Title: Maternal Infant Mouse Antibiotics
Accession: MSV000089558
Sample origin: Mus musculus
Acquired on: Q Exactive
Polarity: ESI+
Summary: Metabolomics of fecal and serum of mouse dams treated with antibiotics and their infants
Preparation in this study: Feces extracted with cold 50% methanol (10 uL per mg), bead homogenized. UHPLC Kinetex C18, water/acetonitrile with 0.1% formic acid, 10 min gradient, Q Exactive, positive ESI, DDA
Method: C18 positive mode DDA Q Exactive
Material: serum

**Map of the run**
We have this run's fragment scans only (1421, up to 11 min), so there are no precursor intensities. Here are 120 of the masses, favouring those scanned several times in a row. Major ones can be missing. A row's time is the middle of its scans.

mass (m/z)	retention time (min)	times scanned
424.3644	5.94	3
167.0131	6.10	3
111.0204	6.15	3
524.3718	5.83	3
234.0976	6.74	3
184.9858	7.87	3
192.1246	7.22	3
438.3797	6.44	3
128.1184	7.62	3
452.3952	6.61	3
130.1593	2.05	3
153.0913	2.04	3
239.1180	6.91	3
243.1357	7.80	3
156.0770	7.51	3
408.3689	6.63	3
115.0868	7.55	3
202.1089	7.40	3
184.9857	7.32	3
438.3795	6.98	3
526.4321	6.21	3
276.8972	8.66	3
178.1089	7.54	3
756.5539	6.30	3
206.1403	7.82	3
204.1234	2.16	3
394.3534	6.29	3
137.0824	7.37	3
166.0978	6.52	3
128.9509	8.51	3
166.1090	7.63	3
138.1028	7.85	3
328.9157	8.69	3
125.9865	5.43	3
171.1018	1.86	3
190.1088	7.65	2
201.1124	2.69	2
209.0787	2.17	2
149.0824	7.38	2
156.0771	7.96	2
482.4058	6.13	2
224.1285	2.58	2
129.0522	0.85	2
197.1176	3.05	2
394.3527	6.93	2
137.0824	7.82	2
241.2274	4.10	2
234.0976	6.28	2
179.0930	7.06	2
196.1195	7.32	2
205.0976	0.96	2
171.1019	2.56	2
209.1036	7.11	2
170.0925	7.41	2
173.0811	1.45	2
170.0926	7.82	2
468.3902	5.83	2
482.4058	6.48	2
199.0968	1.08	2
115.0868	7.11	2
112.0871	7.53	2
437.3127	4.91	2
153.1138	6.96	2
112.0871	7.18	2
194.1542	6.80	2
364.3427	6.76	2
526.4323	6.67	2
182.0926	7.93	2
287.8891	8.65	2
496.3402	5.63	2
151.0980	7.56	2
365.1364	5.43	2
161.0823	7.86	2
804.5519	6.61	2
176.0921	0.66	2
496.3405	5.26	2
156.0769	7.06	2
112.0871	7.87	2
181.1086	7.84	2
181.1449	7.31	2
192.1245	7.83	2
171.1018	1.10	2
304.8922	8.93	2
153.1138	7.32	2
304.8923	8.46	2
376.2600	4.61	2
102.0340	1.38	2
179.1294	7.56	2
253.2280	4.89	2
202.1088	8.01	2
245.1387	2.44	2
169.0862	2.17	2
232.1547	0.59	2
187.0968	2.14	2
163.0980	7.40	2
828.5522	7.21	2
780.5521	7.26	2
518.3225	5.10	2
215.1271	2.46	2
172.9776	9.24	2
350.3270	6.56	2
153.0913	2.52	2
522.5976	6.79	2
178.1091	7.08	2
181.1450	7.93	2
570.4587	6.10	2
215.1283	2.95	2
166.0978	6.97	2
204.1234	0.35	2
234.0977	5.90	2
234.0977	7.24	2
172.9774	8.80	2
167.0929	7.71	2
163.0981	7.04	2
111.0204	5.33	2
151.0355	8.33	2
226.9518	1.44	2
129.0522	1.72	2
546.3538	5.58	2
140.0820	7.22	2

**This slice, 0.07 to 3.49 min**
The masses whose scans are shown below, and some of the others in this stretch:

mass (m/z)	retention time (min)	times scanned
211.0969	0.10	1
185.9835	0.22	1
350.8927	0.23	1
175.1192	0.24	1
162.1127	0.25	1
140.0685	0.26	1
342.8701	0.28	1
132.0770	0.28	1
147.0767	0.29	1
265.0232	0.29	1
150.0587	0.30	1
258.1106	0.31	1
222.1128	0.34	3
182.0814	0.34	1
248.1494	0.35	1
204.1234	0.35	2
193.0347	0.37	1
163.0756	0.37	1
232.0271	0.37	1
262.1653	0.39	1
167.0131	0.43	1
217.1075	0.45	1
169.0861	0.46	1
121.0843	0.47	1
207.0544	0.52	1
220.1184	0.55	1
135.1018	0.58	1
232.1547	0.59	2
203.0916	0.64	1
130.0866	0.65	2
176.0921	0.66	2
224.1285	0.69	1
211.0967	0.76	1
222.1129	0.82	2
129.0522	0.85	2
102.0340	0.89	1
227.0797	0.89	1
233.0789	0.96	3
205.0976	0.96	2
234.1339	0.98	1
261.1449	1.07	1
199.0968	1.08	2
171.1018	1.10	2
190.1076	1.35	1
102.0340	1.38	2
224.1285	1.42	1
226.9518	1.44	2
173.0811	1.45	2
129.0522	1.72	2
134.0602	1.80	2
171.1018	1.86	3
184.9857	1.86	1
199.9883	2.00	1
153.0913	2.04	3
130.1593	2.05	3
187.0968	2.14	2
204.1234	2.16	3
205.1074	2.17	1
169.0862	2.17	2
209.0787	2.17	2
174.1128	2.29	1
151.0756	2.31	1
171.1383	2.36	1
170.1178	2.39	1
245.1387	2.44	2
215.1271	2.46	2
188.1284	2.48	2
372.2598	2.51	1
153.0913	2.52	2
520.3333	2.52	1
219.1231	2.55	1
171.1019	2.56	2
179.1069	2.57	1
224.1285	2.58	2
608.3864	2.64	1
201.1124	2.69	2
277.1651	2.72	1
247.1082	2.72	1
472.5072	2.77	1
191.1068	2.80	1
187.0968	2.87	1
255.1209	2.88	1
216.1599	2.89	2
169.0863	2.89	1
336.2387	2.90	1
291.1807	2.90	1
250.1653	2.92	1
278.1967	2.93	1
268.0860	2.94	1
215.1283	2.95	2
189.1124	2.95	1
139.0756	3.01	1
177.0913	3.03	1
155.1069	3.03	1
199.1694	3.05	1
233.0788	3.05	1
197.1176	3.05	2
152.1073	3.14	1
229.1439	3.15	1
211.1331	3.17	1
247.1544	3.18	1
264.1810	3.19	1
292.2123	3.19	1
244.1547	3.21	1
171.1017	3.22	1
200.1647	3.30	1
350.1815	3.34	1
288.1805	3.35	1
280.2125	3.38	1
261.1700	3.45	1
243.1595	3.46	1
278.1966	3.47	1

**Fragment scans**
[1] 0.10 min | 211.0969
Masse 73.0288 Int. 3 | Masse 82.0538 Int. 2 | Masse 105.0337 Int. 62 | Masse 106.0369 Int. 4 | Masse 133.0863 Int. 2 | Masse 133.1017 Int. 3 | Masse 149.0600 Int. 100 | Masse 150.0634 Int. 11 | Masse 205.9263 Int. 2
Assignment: Ion C11H15O4+, likely [M+H]+ of C11H14O4; structure open. Likely class: Benzene and substituted derivatives.
Peak assignments:
  105.0337 C7H5O+ (loss of C4H10O3)
  149.0600 C9H9O2+ (loss of C2H6O2)
Ranked candidates for C11H14O4 [M+H]+:
  2-(2-Hydroxyethoxy)ethyl benzoate, O=C(OCCOCCO)c1ccccc1 (0.57)
  other (0.43)

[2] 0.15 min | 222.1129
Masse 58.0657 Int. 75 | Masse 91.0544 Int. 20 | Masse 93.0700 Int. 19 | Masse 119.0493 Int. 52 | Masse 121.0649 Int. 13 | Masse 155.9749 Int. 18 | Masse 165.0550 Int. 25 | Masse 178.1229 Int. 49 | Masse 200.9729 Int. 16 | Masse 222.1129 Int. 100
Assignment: Composition C12H16NO3+; not identified further.
Peak assignments:
  58.0657 C3H8N+ (loss of C9H8O3)
  91.0544 C7H7+ (loss of C5H9NO3)
  93.0700 C7H9+ (loss of C5H7NO3)
  119.0493 C8H7O+ (loss of C4H9NO2)
  121.0649 C8H9O+ (loss of C4H7NO2)
  165.0550 C9H9O3+ (loss of C3H7N)
  178.1229 C11H16NO+ (loss of CO2)
  222.1129 precursor

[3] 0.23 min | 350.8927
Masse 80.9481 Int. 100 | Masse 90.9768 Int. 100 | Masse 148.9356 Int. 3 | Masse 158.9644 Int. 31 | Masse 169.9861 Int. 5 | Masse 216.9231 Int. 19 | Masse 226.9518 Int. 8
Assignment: Likely inorganic or metal-containing ion.

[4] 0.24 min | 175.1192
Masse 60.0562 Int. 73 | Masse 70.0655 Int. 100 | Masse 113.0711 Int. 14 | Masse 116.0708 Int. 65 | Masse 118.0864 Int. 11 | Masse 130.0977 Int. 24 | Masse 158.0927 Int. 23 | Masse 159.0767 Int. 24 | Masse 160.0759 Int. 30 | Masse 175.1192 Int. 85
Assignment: Level 2: Arginine | C6H14N4O2 | [M+H]+ | N=C(N)NCCCC(N)C(=O)O. (Carboxylic acids and derivatives).
Peak assignments:
  70.0655 C4H8N+ (loss of C2H7N3O2)
  113.0711 C5H9N2O+ (loss of CH6N2O)
  116.0708 C5H10NO2+ from *CCCC(N)C(=O)O
  130.0977 C5H12N3O+ (loss of CH3NO)
  158.0927 C6H12N3O2+ (loss of NH3)
  175.1192 precursor

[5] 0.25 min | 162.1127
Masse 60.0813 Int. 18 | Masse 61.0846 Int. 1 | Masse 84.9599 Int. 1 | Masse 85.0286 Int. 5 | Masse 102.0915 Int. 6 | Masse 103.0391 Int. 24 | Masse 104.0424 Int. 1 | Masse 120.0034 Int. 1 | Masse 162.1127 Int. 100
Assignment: Composition C7H16NO3+; not identified further.
Peak assignments:
  60.0813 C3H10N+ (loss of C4H6O3)
  85.0286 C4H5O2+
  102.0915 C5H12NO+ (loss of C2H4O2)
  103.0391 C4H7O3+ (loss of C3H9N)
  162.1127 precursor

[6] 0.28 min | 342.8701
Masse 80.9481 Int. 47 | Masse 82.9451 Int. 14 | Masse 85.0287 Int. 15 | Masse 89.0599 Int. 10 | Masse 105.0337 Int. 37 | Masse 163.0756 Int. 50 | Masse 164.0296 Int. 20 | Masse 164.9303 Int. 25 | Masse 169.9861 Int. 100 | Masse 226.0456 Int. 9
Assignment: Fragments with one fitting formula: 89.0599 C4H9O2+, 85.0287 C4H5O2+.

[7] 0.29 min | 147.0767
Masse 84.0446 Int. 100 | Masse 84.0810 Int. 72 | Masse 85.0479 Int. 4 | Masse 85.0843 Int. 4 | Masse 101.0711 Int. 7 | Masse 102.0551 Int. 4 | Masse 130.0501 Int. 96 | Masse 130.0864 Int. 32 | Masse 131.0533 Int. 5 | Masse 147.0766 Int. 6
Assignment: C5H10N2O3, seen as [M+H]+. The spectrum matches Glutamine, O=C(O)C(N)CCC(=N)O (MSI level 2). A positional isomer or stereoisomer could give the same spectrum. (Organic acids and derivatives > Carboxylic acids and derivatives).
Peak assignments:
  84.0446 C4H6NO+ (loss of CH5NO2)
  101.0711 C4H9N2O+ (loss of CH2O2)
  102.0551 C4H8NO2+ (loss of CH3NO)
  130.0501 C5H8NO3+ (loss of NH3)
  147.0766 precursor

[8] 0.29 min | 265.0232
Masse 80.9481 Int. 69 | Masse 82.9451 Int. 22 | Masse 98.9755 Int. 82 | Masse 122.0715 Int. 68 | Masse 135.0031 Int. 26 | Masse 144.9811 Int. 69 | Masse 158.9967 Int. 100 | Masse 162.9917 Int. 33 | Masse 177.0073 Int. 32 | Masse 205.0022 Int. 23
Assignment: Precursor loses C2H4O2 to 205.0022.

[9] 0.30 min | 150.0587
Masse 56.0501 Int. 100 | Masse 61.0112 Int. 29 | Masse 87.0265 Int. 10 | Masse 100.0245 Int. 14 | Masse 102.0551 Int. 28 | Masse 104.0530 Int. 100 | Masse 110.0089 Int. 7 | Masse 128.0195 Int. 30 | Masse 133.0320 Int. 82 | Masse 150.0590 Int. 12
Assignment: Putatively Methionine (C5H11NO2S, [M+H]+): CSCCC(N)C(=O)O. Class: Organic acids and derivatives / Carboxylic acids and derivatives.
Peak assignments:
  56.0501 C3H6N+ (loss of C2H6O2S)
  61.0112 C2H5S+ (loss of C3H7NO2)
  87.0265 C4H7S+ (loss of CH5NO2)
  102.0551 C4H8NO2+ (loss of CH4S)
  104.0530 C4H10NS+ (loss of CH2O2)
  133.0320 C5H9O2S+ (loss of NH3)
  150.0590 precursor

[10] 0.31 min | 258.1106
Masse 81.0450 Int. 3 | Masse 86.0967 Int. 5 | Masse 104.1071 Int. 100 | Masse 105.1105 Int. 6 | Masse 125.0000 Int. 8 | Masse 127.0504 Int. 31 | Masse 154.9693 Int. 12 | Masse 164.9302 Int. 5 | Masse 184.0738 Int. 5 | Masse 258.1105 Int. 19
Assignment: Composition C8H21NO6P+; not identified further. Likely class: Glycerophospholipids.
Peak assignments:
  86.0967 C5H12N+ (loss of C3H9O6P)
  104.1071 C5H14NO+ (loss of C3H7O5P)
  125.0000 C2H6O4P+ (loss of C6H15NO2)
  184.0738 C5H15NO4P+ (loss of C3H6O2)
  258.1105 precursor

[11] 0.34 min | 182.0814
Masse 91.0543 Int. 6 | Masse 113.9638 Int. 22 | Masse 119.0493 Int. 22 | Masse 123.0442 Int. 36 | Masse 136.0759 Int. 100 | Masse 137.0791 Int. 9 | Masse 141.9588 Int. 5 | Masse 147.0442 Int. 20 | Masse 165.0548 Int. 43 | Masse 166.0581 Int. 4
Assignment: [M+H]+, C9H11NO3, NC(Cc1ccc(O)cc1)C(=O)O, Tyrosine [level 2]. (Carboxylic acids and derivatives).
Peak assignments:
  91.0543 C7H7+ (loss of C2H5NO3)
  119.0493 C8H7O+ (loss of CH5NO2)
  123.0442 C7H7O2+ (loss of C2H5NO)
  136.0759 C8H10NO+ (loss of CH2O2)
  147.0442 C9H7O2+ (loss of H2O + NH3)
  165.0548 C9H9O3+ (loss of NH3)

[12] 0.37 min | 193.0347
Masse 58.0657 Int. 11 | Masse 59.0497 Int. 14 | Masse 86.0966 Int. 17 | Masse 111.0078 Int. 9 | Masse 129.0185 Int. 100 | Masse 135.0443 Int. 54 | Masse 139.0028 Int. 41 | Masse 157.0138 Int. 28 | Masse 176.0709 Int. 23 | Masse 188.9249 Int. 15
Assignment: Precursor loses 2 H2O to 157.0138, 3 H2O to 139.0028, CH2O2 + H2O to 129.0185. Fragments with one fitting formula: 129.0185 C5H5O4+, 59.0497 C3H7O+.

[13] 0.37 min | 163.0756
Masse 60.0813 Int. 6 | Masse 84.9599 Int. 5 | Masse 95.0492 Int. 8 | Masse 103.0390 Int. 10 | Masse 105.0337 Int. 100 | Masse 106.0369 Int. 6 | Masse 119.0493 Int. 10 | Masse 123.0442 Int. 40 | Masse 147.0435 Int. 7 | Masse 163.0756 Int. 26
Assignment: Composition C10H11O2+; not identified further. Possibly formed in the source.
Peak assignments:
  95.0492 C6H7O+ (loss of C4H4O)
  105.0337 C7H5O+ (loss of C3H6O)
  119.0493 C8H7O+ (loss of C2H4O)
  123.0442 C7H7O2+ (loss of C3H4)
  147.0435 C9H7O2+ (loss of CH4)
  163.0756 precursor

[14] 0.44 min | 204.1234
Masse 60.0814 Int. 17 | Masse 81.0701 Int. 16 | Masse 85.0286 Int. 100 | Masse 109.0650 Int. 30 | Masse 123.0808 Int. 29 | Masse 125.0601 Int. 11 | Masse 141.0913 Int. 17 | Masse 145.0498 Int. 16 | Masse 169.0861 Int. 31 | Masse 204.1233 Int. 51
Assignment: Composition C9H18NO4+; not identified further.
Peak assignments:
  81.0701 C6H9+ (loss of C3H9NO4)
  85.0286 C4H5O2+ (loss of C5H13NO2)
  109.0650 C7H9O+
  123.0808 C8H11O+
  125.0601 C7H9O2+
  141.0913 C8H13O2+ (loss of CH5NO2)
  145.0498 C6H9O4+ (loss of C3H9N)
  169.0861 C9H13O3+ (loss of H2O + NH3)
  204.1233 precursor

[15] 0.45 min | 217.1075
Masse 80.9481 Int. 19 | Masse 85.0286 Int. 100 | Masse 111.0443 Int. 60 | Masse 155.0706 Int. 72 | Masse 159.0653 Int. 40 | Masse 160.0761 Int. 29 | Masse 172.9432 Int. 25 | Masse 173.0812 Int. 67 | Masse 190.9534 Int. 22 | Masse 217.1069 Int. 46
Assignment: Tentative composition C10H17O5+. The call may need more than this one scan.
Peak assignments:
  85.0286 C4H5O2+ (loss of C6H12O3)
  111.0443 C6H7O2+ (loss of C4H10O3)
  155.0706 C8H11O3+ (loss of C2H6O2)
  159.0653 C7H11O4+ (loss of C3H6O)
  173.0812 C8H13O4+ (loss of C2H4O)
  217.1069 precursor

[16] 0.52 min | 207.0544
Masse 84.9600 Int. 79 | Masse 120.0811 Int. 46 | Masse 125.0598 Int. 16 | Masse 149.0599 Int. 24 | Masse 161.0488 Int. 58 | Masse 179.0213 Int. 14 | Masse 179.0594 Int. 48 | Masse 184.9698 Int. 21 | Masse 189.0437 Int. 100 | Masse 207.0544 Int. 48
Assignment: Likely calcium adduct ion: CaC7H14NO2Na+.

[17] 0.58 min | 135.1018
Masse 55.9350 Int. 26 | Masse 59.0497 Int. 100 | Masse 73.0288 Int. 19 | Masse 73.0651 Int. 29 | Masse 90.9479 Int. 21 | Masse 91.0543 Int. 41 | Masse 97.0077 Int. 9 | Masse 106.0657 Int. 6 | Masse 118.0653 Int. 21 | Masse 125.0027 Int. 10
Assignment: Ion C6H15O3+, likely [M+H]+ of C6H14O3; structure open. Likely class: Organooxygen compounds.
Peak assignments:
  59.0497 C3H7O+ (loss of C3H8O2)
  73.0288 C3H5O2+
  73.0651 C4H9O+ (loss of C2H6O2)

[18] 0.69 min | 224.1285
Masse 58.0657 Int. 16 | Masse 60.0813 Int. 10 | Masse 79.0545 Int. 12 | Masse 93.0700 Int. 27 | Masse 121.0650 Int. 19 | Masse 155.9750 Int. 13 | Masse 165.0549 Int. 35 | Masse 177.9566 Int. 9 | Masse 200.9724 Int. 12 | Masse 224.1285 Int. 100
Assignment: Composition C12H18NO3+; not identified further.
Peak assignments:
  58.0657 C3H8N+ (loss of C9H10O3)
  60.0813 C3H10N+ (loss of C9H8O3)
  79.0545 C6H7+ (loss of C6H11NO3)
  93.0700 C7H9+ (loss of C5H9NO3)
  121.0650 C8H9O+ (loss of C4H9NO2)
  165.0549 C9H9O3+ (loss of C3H9N)
  224.1285 precursor

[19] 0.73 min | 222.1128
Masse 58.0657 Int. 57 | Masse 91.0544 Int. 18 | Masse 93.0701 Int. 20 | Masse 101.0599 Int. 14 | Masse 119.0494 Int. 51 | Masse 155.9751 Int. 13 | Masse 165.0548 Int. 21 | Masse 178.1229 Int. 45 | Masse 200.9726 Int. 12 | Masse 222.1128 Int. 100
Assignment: Composition C12H16NO3+; not identified further.
Peak assignments:
  58.0657 C3H8N+ (loss of C9H8O3)
  91.0544 C7H7+ (loss of C5H9NO3)
  93.0701 C7H9+ (loss of C5H7NO3)
  101.0599 C5H9O2+ (loss of C7H7NO)
  119.0494 C8H7O+ (loss of C4H9NO2)
  165.0548 C9H9O3+ (loss of C3H7N)
  178.1229 C11H16NO+ (loss of CO2)
  222.1128 precursor

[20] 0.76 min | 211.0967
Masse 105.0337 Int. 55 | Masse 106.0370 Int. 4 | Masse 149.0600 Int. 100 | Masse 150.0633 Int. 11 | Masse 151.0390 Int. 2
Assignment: Ion C11H15O4+, likely [M+H]+ of C11H14O4; structure open. Likely class: Benzene and substituted derivatives.
Peak assignments:
  105.0337 C7H5O+ (loss of C4H10O3)
  149.0600 C9H9O2+ (loss of C2H6O2)
Ranked candidates for C11H14O4 [M+H]+:
  2-(2-Hydroxyethoxy)ethyl benzoate, O=C(OCCOCCO)c1ccccc1 (0.57)
  other (0.43)

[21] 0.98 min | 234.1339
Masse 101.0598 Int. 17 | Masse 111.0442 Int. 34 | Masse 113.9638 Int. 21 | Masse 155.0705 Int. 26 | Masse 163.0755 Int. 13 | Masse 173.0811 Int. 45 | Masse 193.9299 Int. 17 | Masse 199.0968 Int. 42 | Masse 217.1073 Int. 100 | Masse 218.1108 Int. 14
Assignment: Ion C10H20NO5+, likely [M+NH4]+ of C10H16O5; structure open.
Peak assignments:
  101.0598 C5H9O2+ (loss of C5H11NO3)
  111.0442 C6H7O2+
  155.0705 C8H11O3+
  163.0755 C10H11O2+
  173.0811 C8H13O4+ (loss of C2H7NO)
  199.0968 C10H15O4+ (loss of H2O + NH3)
  217.1073 C10H17O5+ (loss of NH3)
Ranked candidates for C10H16O5 [M+NH4]+:
  CC1OC(=O)C(CCC2OCCO2)C1O (0.13)
  3-[5-(1,3-dioxolan-2-yl)oxolan-2-yl]propanoic acid, O=C(O)CCC1CCC(C2OCCO2)O1 (0.08)
  CC(O)CC12COCC(CC1O)C(=O)O2 (0.04)
  other (0.75)

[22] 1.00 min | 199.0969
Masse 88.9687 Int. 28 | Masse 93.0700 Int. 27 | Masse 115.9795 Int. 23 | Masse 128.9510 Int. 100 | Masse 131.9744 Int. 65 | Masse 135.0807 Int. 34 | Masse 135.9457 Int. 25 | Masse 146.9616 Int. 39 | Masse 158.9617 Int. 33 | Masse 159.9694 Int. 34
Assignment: Ion C10H15O4+, likely [M+H]+ of C10H14O4; structure open. Some main peaks are unassigned, so the spectrum may be mixed.

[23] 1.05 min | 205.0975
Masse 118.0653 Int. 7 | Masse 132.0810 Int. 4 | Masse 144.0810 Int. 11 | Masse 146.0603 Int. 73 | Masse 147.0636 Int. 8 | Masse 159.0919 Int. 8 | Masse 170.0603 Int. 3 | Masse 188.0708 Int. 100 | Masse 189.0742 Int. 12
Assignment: C11H12N2O2, seen as [M+H]+. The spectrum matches Tryptophan, c1ccc2c(CC(N)C(=O)O)c[nH]c2c1 (MSI level 2). The spectrum does not separate it from O=C(O)CNCc1c[nH]c2ccccc12. Belongs to Organoheterocyclic compounds > Indoles and derivatives.
Peak assignments:
  118.0653 C8H8N+ (loss of C3H5NO2)
  132.0810 C9H10N+ (loss of C2H3NO2)
  144.0810 C10H10N+ (loss of CH3NO2)
  146.0603 C9H8NO+ (loss of C2H5NO)
  159.0919 C10H11N2+ (loss of CH2O2)
  170.0603 C11H8NO+ (loss of H2O + NH3)
  188.0708 C11H10NO2+ (loss of NH3)

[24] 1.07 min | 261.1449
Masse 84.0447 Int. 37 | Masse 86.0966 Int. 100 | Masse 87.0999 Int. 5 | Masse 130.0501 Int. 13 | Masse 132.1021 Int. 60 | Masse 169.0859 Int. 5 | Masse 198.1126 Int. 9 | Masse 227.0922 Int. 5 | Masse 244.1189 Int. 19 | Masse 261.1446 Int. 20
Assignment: [M+H]+ of gamma-Glutamylleucine (C11H20N2O5); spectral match. CC(C)CC(N=C(O)CCC(N)C(=O)O)C(=O)O Isomers are not excluded. (Organic acids and derivatives / Carboxylic acids and derivatives).
Peak assignments:
  84.0447 C4H6NO+ (loss of C7H15NO4)
  86.0966 C5H12N+ (loss of C6H9NO5)
  130.0501 C5H8NO3+ (loss of C6H13NO2)
  132.1021 C6H14NO2+ (loss of C5H7NO3)
  169.0859 C9H13O3+ (loss of C2H8N2O2)
  198.1126 C10H16NO3+ (loss of CH5NO2)
  244.1189 C11H18NO5+ (loss of NH3)
  261.1446 precursor

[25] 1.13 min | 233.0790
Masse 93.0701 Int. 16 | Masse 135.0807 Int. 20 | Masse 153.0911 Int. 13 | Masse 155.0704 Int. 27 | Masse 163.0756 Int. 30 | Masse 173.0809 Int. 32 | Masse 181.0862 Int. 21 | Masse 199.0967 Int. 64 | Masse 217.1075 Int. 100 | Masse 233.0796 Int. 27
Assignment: Tentative composition C11H14NaO4+. This ion alone may not settle the call.

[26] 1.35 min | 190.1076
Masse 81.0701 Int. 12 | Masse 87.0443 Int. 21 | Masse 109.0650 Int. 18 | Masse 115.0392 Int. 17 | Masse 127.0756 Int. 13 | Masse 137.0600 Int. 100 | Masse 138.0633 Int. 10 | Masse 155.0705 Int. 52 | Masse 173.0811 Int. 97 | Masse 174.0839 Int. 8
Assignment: Composition C8H16NO4+; not identified further.
Peak assignments:
  81.0701 C6H9+ (loss of C2H7NO4)
  87.0443 C4H7O2+ (loss of C4H9NO2)
  109.0650 C7H9O+
  115.0392 C5H7O3+ (loss of C3H9NO)
  127.0756 C7H11O2+ (loss of CH5NO2)
  137.0600 C8H9O2+ (loss of 2 H2O + NH3)
  155.0705 C8H11O3+ (loss of H2O + NH3)
  173.0811 C8H13O4+ (loss of NH3)

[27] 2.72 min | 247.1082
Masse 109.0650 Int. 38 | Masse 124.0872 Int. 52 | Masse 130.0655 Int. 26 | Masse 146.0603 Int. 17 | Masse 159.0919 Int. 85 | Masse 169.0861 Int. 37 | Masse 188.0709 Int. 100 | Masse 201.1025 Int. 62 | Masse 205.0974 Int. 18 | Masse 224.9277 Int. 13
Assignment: [M+H]+ of C13H14N2O3. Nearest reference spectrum N-Acetyltryptophan, c1ccc2[nH]cc(CC(N=C(C)O)C(=O)O)c2c1; the fit is partial, so an isomer is as likely. Belongs to Organic acids and derivatives > Carboxylic acids and derivatives.
Peak assignments:
  130.0655 C9H8N+ (loss of C4H7NO3)
  146.0603 C9H8NO+ (loss of C4H7NO2)
  159.0919 C10H11N2+ (loss of C3H4O3)
  188.0709 C11H10NO2+ (loss of C2H5NO)
  201.1025 C12H13N2O+ (loss of CH2O2)
  205.0974 C11H13N2O2+ (loss of C2H2O)

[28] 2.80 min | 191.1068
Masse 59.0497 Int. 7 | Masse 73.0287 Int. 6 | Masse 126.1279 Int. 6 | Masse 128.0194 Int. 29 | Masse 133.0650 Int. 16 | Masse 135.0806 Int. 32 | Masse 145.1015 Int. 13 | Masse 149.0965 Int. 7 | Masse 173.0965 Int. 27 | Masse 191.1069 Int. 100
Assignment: Composition C12H15O2+; not identified further.
Peak assignments:
  59.0497 C3H7O+ (loss of C9H8O)
  73.0287 C3H5O2+ (loss of C9H10)
  133.0650 C9H9O+ (loss of C3H6O)
  135.0806 C9H11O+ (loss of C3H4O)
  145.1015 C11H13+ (loss of CH2O2)
  149.0965 C10H13O+ (loss of C2H2O)
  173.0965 C12H13O+ (loss of H2O)
  191.1069 precursor

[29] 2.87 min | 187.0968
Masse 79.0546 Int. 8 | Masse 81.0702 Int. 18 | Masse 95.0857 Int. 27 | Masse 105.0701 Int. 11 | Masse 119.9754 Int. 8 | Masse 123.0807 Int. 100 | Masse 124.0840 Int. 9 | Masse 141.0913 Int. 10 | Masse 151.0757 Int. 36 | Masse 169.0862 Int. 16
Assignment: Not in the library, but it fragments like Azelaic acid (O=C(O)CCCCCCCC(=O)O) offset by -2.0157 = -H2. That gives C9H14O4 ([M+H]+). The formula is firmer than the structure.
Peak assignments:
  79.0546 C6H7+ (loss of C3H8O4)
  81.0702 C6H9+ (loss of C3H6O4)
  95.0857 C7H11+ (loss of C2H4O4)
  105.0701 C8H9+
  123.0807 C8H11O+ (loss of CH2O2 + H2O)
  141.0913 C8H13O2+ (loss of CH2O2)
  151.0757 C9H11O2+ (loss of 2 H2O)
  169.0862 C9H13O3+ (loss of H2O)

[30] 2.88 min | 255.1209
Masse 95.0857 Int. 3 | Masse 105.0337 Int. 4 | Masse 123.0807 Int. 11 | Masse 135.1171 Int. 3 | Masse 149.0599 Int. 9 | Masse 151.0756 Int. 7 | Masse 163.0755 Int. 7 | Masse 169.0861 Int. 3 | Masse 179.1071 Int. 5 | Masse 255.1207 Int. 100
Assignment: Tentatively 8-(3-hydroxypropoxy)-8-oxooctanoic acid, O=C(O)CCCCCCC(=O)OCCCO or a related isomer (C11H20O5, [M+Na]+). This ion alone may not settle the call.
Peak assignments:
  95.0857 C7H11+ (loss of C4H9NaO5)
  105.0337 C7H5O+
  123.0807 C8H11O+
  135.1171 C10H15+
  149.0599 C9H9O2+
  151.0756 C9H11O2+
  163.0755 C10H11O2+
  169.0861 C9H13O3+
  179.1071 C11H15O2+
  255.1207 precursor

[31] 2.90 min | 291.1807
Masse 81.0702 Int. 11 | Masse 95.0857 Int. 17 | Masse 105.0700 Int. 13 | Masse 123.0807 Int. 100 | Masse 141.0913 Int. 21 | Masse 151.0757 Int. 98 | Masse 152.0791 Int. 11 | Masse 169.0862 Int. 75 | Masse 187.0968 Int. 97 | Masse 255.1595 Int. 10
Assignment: Ion C14H27O6+, likely [M+H]+ of C14H26O6; structure open.
Peak assignments:
  81.0702 C6H9+
  95.0857 C7H11+ (loss of C7H16O6)
  105.0700 C8H9+
  123.0807 C8H11O+
  141.0913 C8H13O2+ (loss of C6H14O4)
  151.0757 C9H11O2+
  187.0968 C9H15O4+ (loss of C5H12O2)
  255.1595 C14H23O4+ (loss of 2 H2O)

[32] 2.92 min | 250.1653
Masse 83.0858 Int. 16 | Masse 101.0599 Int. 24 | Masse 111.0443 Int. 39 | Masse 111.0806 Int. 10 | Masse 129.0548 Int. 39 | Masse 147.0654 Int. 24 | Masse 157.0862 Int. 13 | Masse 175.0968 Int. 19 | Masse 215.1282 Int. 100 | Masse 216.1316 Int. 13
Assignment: Appears at about the same time as scan 30, and the two masses fit one molecule, C11H20O5, as [M+Na]+ there and [M+NH4]+ here. So this ion is probably C11H24NO5+.
Peak assignments:
  83.0858 C6H11+ (loss of C5H13NO5)
  101.0599 C5H9O2+ (loss of C6H15NO3)
  111.0443 C6H7O2+
  111.0806 C7H11O+
  129.0548 C6H9O3+
  147.0654 C6H11O4+ (loss of C5H13NO)
  157.0862 C8H13O3+
  175.0968 C8H15O4+ (loss of C3H9NO)
  215.1282 C11H19O4+ (loss of H2O + NH3)

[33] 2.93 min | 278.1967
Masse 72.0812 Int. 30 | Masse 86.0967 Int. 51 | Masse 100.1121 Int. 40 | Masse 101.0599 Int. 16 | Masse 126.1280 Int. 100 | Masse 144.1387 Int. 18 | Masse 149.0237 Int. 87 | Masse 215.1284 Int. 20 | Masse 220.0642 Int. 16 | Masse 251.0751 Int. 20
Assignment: Composition C13H28NO5+; not identified further.
Peak assignments:
  101.0599 C5H9O2+ (loss of C8H19NO3)
  215.1284 C11H19O4+

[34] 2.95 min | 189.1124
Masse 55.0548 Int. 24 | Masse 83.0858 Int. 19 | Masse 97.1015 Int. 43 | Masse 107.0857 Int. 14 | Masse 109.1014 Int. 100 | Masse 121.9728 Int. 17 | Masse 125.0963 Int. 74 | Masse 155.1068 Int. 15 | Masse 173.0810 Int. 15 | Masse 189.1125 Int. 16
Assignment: Composition C9H17O4+; not identified further.
Peak assignments:
  55.0548 C4H7+ (loss of C5H10O4)
  83.0858 C6H11+ (loss of C3H6O4)
  97.1015 C7H13+ (loss of C2H4O4)
  107.0857 C8H11+
  109.1014 C8H13+ (loss of CH4O4)
  125.0963 C8H13O+ (loss of CH2O2 + H2O)
  173.0810 C8H13O4+ (loss of CH4)
  189.1125 precursor

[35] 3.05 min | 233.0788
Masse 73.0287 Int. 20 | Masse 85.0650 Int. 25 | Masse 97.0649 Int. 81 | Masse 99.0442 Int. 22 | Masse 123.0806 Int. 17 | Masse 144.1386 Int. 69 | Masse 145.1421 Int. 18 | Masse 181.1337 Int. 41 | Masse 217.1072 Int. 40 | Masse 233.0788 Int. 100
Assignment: Ion C11H14NaO4+, likely [M+Na]+ of C11H14O4; structure open. Likely class: Benzene and substituted derivatives. This ion alone may not settle the call.
Peak assignments:
  73.0287 C3H5O2+ (loss of C8H9NaO2)
  85.0650 C5H9O+ (loss of C6H5NaO3)
  97.0649 C6H9O+ (loss of C5H5NaO3)
  99.0442 C5H7O2+ (loss of C6H7NaO2)
  123.0806 C8H11O+ (loss of C3H3NaO3)
  233.0788 precursor

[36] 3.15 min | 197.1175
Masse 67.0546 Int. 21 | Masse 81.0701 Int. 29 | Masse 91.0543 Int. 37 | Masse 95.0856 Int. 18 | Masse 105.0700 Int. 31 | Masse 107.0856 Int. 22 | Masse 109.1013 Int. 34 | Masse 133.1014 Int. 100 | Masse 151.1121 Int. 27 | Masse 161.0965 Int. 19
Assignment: Composition C11H17O3+; not identified further.
Peak assignments:
  67.0546 C5H7+ (loss of C6H10O3)
  81.0701 C6H9+ (loss of C5H8O3)
  91.0543 C7H7+ (loss of C4H10O3)
  95.0856 C7H11+ (loss of C4H6O3)
  105.0700 C8H9+ (loss of C3H8O3)
  107.0856 C8H11+ (loss of C3H6O3)
  109.1013 C8H13+ (loss of C3H4O3)
  133.1014 C10H13+ (loss of CH2O2 + H2O)
  151.1121 C10H15O+ (loss of CH2O2)
  161.0965 C11H13O+ (loss of 2 H2O)
Ranked candidates for C11H16O3 [M+H]+:
  Loliolide, CC1(C)CC(O)CC2(C)OC(=O)C=C12 (0.26)
  1-oxacyclododec-9-ene-2,12-dione, O=C1CC=CCCCCCCC(=O)O1 (0.04)
  other (0.70)

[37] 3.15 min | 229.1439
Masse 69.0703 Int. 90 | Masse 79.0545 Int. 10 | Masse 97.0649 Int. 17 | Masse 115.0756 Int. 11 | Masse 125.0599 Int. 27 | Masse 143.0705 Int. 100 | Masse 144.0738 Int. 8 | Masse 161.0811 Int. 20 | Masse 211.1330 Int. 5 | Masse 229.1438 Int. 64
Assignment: Composition C12H21O4+; not identified further.
Peak assignments:
  69.0703 C5H9+ (loss of C7H12O4)
  79.0545 C6H7+ (loss of C6H14O4)
  97.0649 C6H9O+ (loss of C6H12O3)
  115.0756 C6H11O2+ (loss of C6H10O2)
  125.0599 C7H9O2+ (loss of C5H12O2)
  143.0705 C7H11O3+ (loss of C5H10O)
  161.0811 C7H13O4+ (loss of C5H8)
  211.1330 C12H19O3+ (loss of H2O)
  229.1438 precursor

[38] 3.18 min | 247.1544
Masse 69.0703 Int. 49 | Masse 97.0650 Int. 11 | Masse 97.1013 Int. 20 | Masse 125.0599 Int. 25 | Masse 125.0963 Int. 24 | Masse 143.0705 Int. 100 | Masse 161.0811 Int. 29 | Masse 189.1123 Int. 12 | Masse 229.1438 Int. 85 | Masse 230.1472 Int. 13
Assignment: Ion C12H23O5+, likely [M+H]+ of C12H22O5; structure open. Likely class: Hydroxy acids and derivatives.
Peak assignments:
  69.0703 C5H9+ (loss of C7H14O5)
  97.0650 C6H9O+ (loss of C6H14O4)
  97.1013 C7H13+ (loss of C5H10O5)
  125.0599 C7H9O2+
  125.0963 C8H13O+ (loss of C4H10O4)
  143.0705 C7H11O3+ (loss of C5H12O2)
  161.0811 C7H13O4+ (loss of C5H10O)
  189.1123 C9H17O4+ (loss of C3H6O)
  229.1438 C12H21O4+ (loss of H2O)
Ranked candidates for C12H22O5 [M+H]+:
  CC(C)(CO)COC(=O)CCCCCC(=O)O (in silico) (0.15)
  7-(5-hydroxypentoxy)-7-oxoheptanoic acid, O=C(O)CCCCCC(=O)OCCCCCO (0.14)
  other (0.71)

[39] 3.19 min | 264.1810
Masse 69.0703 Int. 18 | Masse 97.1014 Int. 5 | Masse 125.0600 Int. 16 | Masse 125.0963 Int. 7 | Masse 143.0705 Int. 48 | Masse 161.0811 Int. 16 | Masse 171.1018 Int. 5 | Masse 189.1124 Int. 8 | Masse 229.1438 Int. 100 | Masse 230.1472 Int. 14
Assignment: Elutes with scan 38, and the two masses fit one molecule, C12H22O5, as [M+H]+ there and [M+NH4]+ here. The ion is then C12H26NO5+.
Peak assignments:
  69.0703 C5H9+ (loss of C7H17NO5)
  97.1014 C7H13+ (loss of C5H13NO5)
  125.0600 C7H9O2+
  125.0963 C8H13O+
  143.0705 C7H11O3+
  161.0811 C7H13O4+ (loss of C5H13NO)
  171.1018 C9H15O3+
  189.1124 C9H17O4+ (loss of C3H9NO)
  229.1438 C12H21O4+ (loss of H2O + NH3)
Ranked candidates for C12H22O5 [M+NH4]+:
  9-(3-hydroxypropoxy)-9-oxononanoic acid, O=C(O)CCCCCCCC(=O)OCCCO (0.14)
  9-(2-hydroxypropoxy)-9-oxononanoic acid, CC(O)COC(=O)CCCCCCCC(=O)O (0.08)
  other (0.78)

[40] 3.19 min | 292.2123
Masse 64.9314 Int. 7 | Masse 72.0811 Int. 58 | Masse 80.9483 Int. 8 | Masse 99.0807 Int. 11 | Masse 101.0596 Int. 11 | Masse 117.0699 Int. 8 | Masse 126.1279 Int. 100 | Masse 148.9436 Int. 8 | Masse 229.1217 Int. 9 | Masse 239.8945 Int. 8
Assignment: Composition C14H30NO5+; not identified further.
Peak assignments:
  72.0811 C4H10N+
  99.0807 C6H11O+ (loss of C8H19NO4)
  101.0596 C5H9O2+ (loss of C9H21NO3)
  117.0699 C9H9+
  126.1279 C8H16N+ (loss of C6H14O5)

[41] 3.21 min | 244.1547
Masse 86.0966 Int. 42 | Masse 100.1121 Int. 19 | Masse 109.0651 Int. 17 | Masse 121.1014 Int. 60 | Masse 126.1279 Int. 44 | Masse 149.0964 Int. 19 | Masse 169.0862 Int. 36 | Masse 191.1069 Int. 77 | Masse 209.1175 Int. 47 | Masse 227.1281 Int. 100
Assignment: Composition C12H22NO4+; not identified further.
Peak assignments:
  109.0651 C7H9O+ (loss of C5H13NO3)
  121.1014 C9H13+ (loss of C3H9NO4)
  149.0964 C10H13O+
  169.0862 C9H13O3+ (loss of C3H9NO)
  191.1069 C12H15O2+ (loss of 2 H2O + NH3)
  209.1175 C12H17O3+ (loss of H2O + NH3)
  227.1281 C12H19O4+ (loss of NH3)

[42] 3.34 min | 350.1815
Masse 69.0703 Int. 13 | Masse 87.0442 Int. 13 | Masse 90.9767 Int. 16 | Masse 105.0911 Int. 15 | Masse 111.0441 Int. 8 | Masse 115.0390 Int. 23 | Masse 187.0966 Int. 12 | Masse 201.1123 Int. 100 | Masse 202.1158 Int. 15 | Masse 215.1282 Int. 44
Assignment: Ion C15H28NO8+, likely [M+NH4]+ of C15H24O8; structure open. Likely class: Carboxylic acids and derivatives.
Peak assignments:
  69.0703 C5H9+
  87.0442 C4H7O2+
  105.0911 C5H13O2+
  111.0441 C6H7O2+
  115.0390 C5H7O3+
  187.0966 C9H15O4+ (loss of C6H13NO4)
  201.1123 C10H17O4+ (loss of C5H11NO4)
  215.1282 C11H19O4+ (loss of C4H9NO4)
Ranked candidates for C15H24O8 [M+NH4]+:
  CC(C)(COC(=O)CCCC(=O)O)COC(=O)CCCC(=O)O (in silico) (0.09)
  COC(=O)CCC(=O)OCC(C)(C)COC(=O)CCC(=O)OC (in silico) (0.04)
  other (0.87)

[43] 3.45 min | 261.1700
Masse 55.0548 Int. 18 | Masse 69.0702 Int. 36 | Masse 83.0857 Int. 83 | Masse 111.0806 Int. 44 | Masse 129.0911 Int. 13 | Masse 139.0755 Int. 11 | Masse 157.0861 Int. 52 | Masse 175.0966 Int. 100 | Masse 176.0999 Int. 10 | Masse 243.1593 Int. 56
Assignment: Ion C13H25O5+, likely [M+H]+ of C13H24O5; structure open. Likely class: Hydroxy acids and derivatives.
Peak assignments:
  55.0548 C4H7+
  69.0702 C5H9+ (loss of C8H16O5)
  83.0857 C6H11+ (loss of C7H14O5)
  111.0806 C7H11O+ (loss of C6H14O4)
  129.0911 C7H13O2+ (loss of C6H12O3)
  139.0755 C8H11O2+
  157.0861 C8H13O3+ (loss of C5H12O2)
  175.0966 C8H15O4+ (loss of C5H10O)
  243.1593 C13H23O4+ (loss of H2O)
Ranked candidates for C13H24O5 [M+H]+:
  CC(C)(CO)COC(=O)CCCCCCC(=O)O (in silico) (0.12)
  8-(5-hydroxypentoxy)-8-oxooctanoic acid, O=C(O)CCCCCCC(=O)OCCCCCO (0.06)
  other (0.82)

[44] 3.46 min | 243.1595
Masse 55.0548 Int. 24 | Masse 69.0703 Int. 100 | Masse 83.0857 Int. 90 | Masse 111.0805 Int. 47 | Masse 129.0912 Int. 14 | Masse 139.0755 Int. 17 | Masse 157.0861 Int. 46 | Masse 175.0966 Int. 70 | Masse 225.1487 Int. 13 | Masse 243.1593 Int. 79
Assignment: Comes out with scan 43, and together they fit one molecule, C13H24O5, as [M+H]+ there and [M+H-H2O]+ here. That would make the ion C13H23O4+.
Peak assignments:
  55.0548 C4H7+ (loss of C9H16O4)
  69.0703 C5H9+ (loss of C8H14O4)
  83.0857 C6H11+ (loss of C7H12O4)
  111.0805 C7H11O+ (loss of C6H12O3)
  129.0912 C7H13O2+ (loss of C6H10O2)
  139.0755 C8H11O2+ (loss of C5H12O2)
  157.0861 C8H13O3+ (loss of C5H10O)
  175.0966 C8H15O4+ (loss of C5H8)
  225.1487 C13H21O3+ (loss of H2O)
  243.1593 precursor

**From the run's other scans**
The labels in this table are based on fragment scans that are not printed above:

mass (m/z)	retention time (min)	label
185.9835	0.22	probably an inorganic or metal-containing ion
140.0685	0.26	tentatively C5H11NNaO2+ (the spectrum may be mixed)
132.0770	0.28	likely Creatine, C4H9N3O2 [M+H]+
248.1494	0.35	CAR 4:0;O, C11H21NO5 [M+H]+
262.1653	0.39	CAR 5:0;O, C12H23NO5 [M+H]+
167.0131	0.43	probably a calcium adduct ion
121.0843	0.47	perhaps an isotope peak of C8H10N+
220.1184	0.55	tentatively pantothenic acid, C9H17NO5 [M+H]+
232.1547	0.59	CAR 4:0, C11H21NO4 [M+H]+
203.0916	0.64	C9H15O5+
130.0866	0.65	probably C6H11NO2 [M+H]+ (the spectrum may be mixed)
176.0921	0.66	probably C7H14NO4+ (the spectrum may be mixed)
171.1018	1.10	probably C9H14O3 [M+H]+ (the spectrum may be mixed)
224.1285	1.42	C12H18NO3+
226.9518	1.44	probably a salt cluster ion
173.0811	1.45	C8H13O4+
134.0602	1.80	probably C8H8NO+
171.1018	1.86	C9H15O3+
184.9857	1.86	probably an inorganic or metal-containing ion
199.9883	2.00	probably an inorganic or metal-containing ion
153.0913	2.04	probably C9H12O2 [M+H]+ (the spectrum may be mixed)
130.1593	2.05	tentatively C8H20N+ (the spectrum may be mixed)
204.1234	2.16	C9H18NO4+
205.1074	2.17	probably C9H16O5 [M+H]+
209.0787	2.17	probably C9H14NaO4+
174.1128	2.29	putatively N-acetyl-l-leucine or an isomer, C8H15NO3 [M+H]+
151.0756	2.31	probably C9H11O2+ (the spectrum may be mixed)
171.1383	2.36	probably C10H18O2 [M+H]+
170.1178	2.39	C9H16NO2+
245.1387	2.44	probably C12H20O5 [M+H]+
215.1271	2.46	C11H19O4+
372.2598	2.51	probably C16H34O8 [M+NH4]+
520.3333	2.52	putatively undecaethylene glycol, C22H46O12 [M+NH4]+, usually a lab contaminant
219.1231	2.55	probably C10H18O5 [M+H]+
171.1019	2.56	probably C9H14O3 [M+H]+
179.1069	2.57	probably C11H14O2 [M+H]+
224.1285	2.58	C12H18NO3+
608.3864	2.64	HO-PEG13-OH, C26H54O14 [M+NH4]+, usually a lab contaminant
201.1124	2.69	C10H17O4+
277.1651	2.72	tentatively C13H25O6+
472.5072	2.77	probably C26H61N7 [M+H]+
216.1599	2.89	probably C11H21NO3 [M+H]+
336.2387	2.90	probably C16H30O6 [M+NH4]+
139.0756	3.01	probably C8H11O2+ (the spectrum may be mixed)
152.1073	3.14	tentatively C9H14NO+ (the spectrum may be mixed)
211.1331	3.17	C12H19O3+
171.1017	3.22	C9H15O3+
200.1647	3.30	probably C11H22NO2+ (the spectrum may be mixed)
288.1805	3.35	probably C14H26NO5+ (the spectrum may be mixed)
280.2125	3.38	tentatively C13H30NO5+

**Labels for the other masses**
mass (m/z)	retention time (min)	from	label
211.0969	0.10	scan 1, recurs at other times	probably C11H14O4 [M+H]+ (perhaps background, or a peak's tail)
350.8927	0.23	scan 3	probably an inorganic or metal-containing ion
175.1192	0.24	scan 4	putatively Arginine, C6H14N4O2 [M+H]+
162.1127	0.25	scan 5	C7H16NO3+
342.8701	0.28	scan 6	unknown
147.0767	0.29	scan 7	putatively Glutamine, C5H10N2O3 [M+H]+
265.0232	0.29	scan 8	unknown
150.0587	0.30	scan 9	putatively Methionine, C5H11NO2S [M+H]+
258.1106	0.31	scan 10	C8H21NO6P+
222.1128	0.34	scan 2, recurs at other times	C12H16NO3+ (perhaps background, or a peak's tail)
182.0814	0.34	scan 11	putatively Tyrosine, C9H11NO3 [M+H]+
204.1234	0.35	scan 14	C9H18NO4+
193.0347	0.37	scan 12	unknown
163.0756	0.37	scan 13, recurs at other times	C10H11O2+ (perhaps background, or a peak's tail)
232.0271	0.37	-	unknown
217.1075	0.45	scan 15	tentatively C10H17O5+
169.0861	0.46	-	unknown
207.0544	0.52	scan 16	probably a calcium adduct ion
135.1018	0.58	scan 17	probably C6H14O3 [M+H]+
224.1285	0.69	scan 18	C12H18NO3+
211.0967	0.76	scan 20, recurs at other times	probably C11H14O4 [M+H]+ (perhaps background, or a peak's tail)
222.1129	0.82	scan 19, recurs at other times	C12H16NO3+ (perhaps background, or a peak's tail)
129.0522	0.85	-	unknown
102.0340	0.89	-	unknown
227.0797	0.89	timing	probably [M+Na]+ of the molecule that gives 205.0976 (putatively Tryptophan or an isomer)
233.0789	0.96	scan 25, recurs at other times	tentatively C11H14NaO4+ (perhaps background, or a peak's tail)
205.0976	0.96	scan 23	putatively Tryptophan or an isomer, C11H12N2O2 [M+H]+
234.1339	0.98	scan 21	probably C10H16O5 [M+NH4]+
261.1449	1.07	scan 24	putatively gamma-Glutamylleucine or an isomer, C11H20N2O5 [M+H]+
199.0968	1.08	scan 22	probably C10H14O4 [M+H]+ (the spectrum may be mixed)
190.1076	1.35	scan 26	C8H16NO4+
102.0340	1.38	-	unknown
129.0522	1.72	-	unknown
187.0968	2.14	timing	probably [M+H-H2O]+ of the molecule that gives 205.1074 (C9H16O5)
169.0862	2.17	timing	probably [M+H-2H2O]+ of the molecule that gives 205.1074 (C9H16O5)
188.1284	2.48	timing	probably [M+NH4]+ of the molecule that gives 171.1019 (C9H14O3)
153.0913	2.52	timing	probably [M+H-H2O]+ of the molecule that gives 171.1019 (C9H14O3)
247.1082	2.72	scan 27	tentatively N-Acetyltryptophan or an isomer, C13H14N2O3 [M+H]+
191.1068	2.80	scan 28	C12H15O2+
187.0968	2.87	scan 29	probably C9H14O4 [M+H]+
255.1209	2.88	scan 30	tentatively 8-(3-hydroxypropoxy)-8-oxooctanoic acid or an isomer, C11H20O5 [M+Na]+
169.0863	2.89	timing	probably [M+H-H2O]+ of the molecule that gives 187.0968 (C9H14O4)
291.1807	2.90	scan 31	probably C14H26O6 [M+H]+
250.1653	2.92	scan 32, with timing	probably [M+NH4]+ of the molecule that gives 255.1209 (tentatively 8-(3-hydroxypropoxy)-8-oxooctanoic acid or an isomer)
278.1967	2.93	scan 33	C13H28NO5+
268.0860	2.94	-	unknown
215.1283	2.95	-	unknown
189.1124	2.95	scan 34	C9H17O4+
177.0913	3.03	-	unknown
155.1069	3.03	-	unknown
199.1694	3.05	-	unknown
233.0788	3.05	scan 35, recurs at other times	probably C11H14O4 [M+Na]+ (perhaps background, or a peak's tail)
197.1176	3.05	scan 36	C11H17O3+
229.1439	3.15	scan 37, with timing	probably [M+H-H2O]+ of the molecule that gives 247.1544 (C12H22O5)
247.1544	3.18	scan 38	probably C12H22O5 [M+H]+
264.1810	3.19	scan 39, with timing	probably [M+NH4]+ of the molecule that gives 247.1544 (C12H22O5)
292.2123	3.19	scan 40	C14H30NO5+
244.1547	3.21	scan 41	C12H22NO4+
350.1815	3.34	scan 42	probably C15H24O8 [M+NH4]+
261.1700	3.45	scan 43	probably C13H24O5 [M+H]+
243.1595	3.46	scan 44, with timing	probably [M+H-H2O]+ of the molecule that gives 261.1700 (C13H24O5)
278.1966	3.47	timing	probably [M+NH4]+ of the molecule that gives 261.1700 (C13H24O5)

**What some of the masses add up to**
- At 0.96 min, 2 masses probably come from one molecule, putatively Tryptophan or an isomer (C11H12N2O2): 205.0976 [M+H]+ and 227.0797 [M+Na]+.
- At 2.17 min, 3 masses probably come from one molecule, C9H16O5: 205.1074 [M+H]+, 187.0968 [M+H-H2O]+ and 169.0862 [M+H-2H2O]+.
- At 2.56 min, 3 masses probably come from one molecule, C9H14O3: 171.1019 [M+H]+, 188.1284 [M+NH4]+ and 153.0913 [M+H-H2O]+.
- At 2.87 min, 2 masses probably come from one molecule, C9H14O4: 187.0968 [M+H]+ and 169.0863 [M+H-H2O]+.
- At 2.88 min, 2 masses probably come from one molecule, tentatively 8-(3-hydroxypropoxy)-8-oxooctanoic acid or an isomer (C11H20O5): 255.1209 [M+Na]+ and 250.1653 [M+NH4]+.
- At 3.18 min, 3 masses probably come from one molecule, C12H22O5: 247.1544 [M+H]+, 264.1810 [M+NH4]+ and 229.1439 [M+H-H2O]+.
- At 3.45 min, 3 masses probably come from one molecule, C13H24O5: 261.1700 [M+H]+, 278.1966 [M+NH4]+ and 243.1595 [M+H-H2O]+.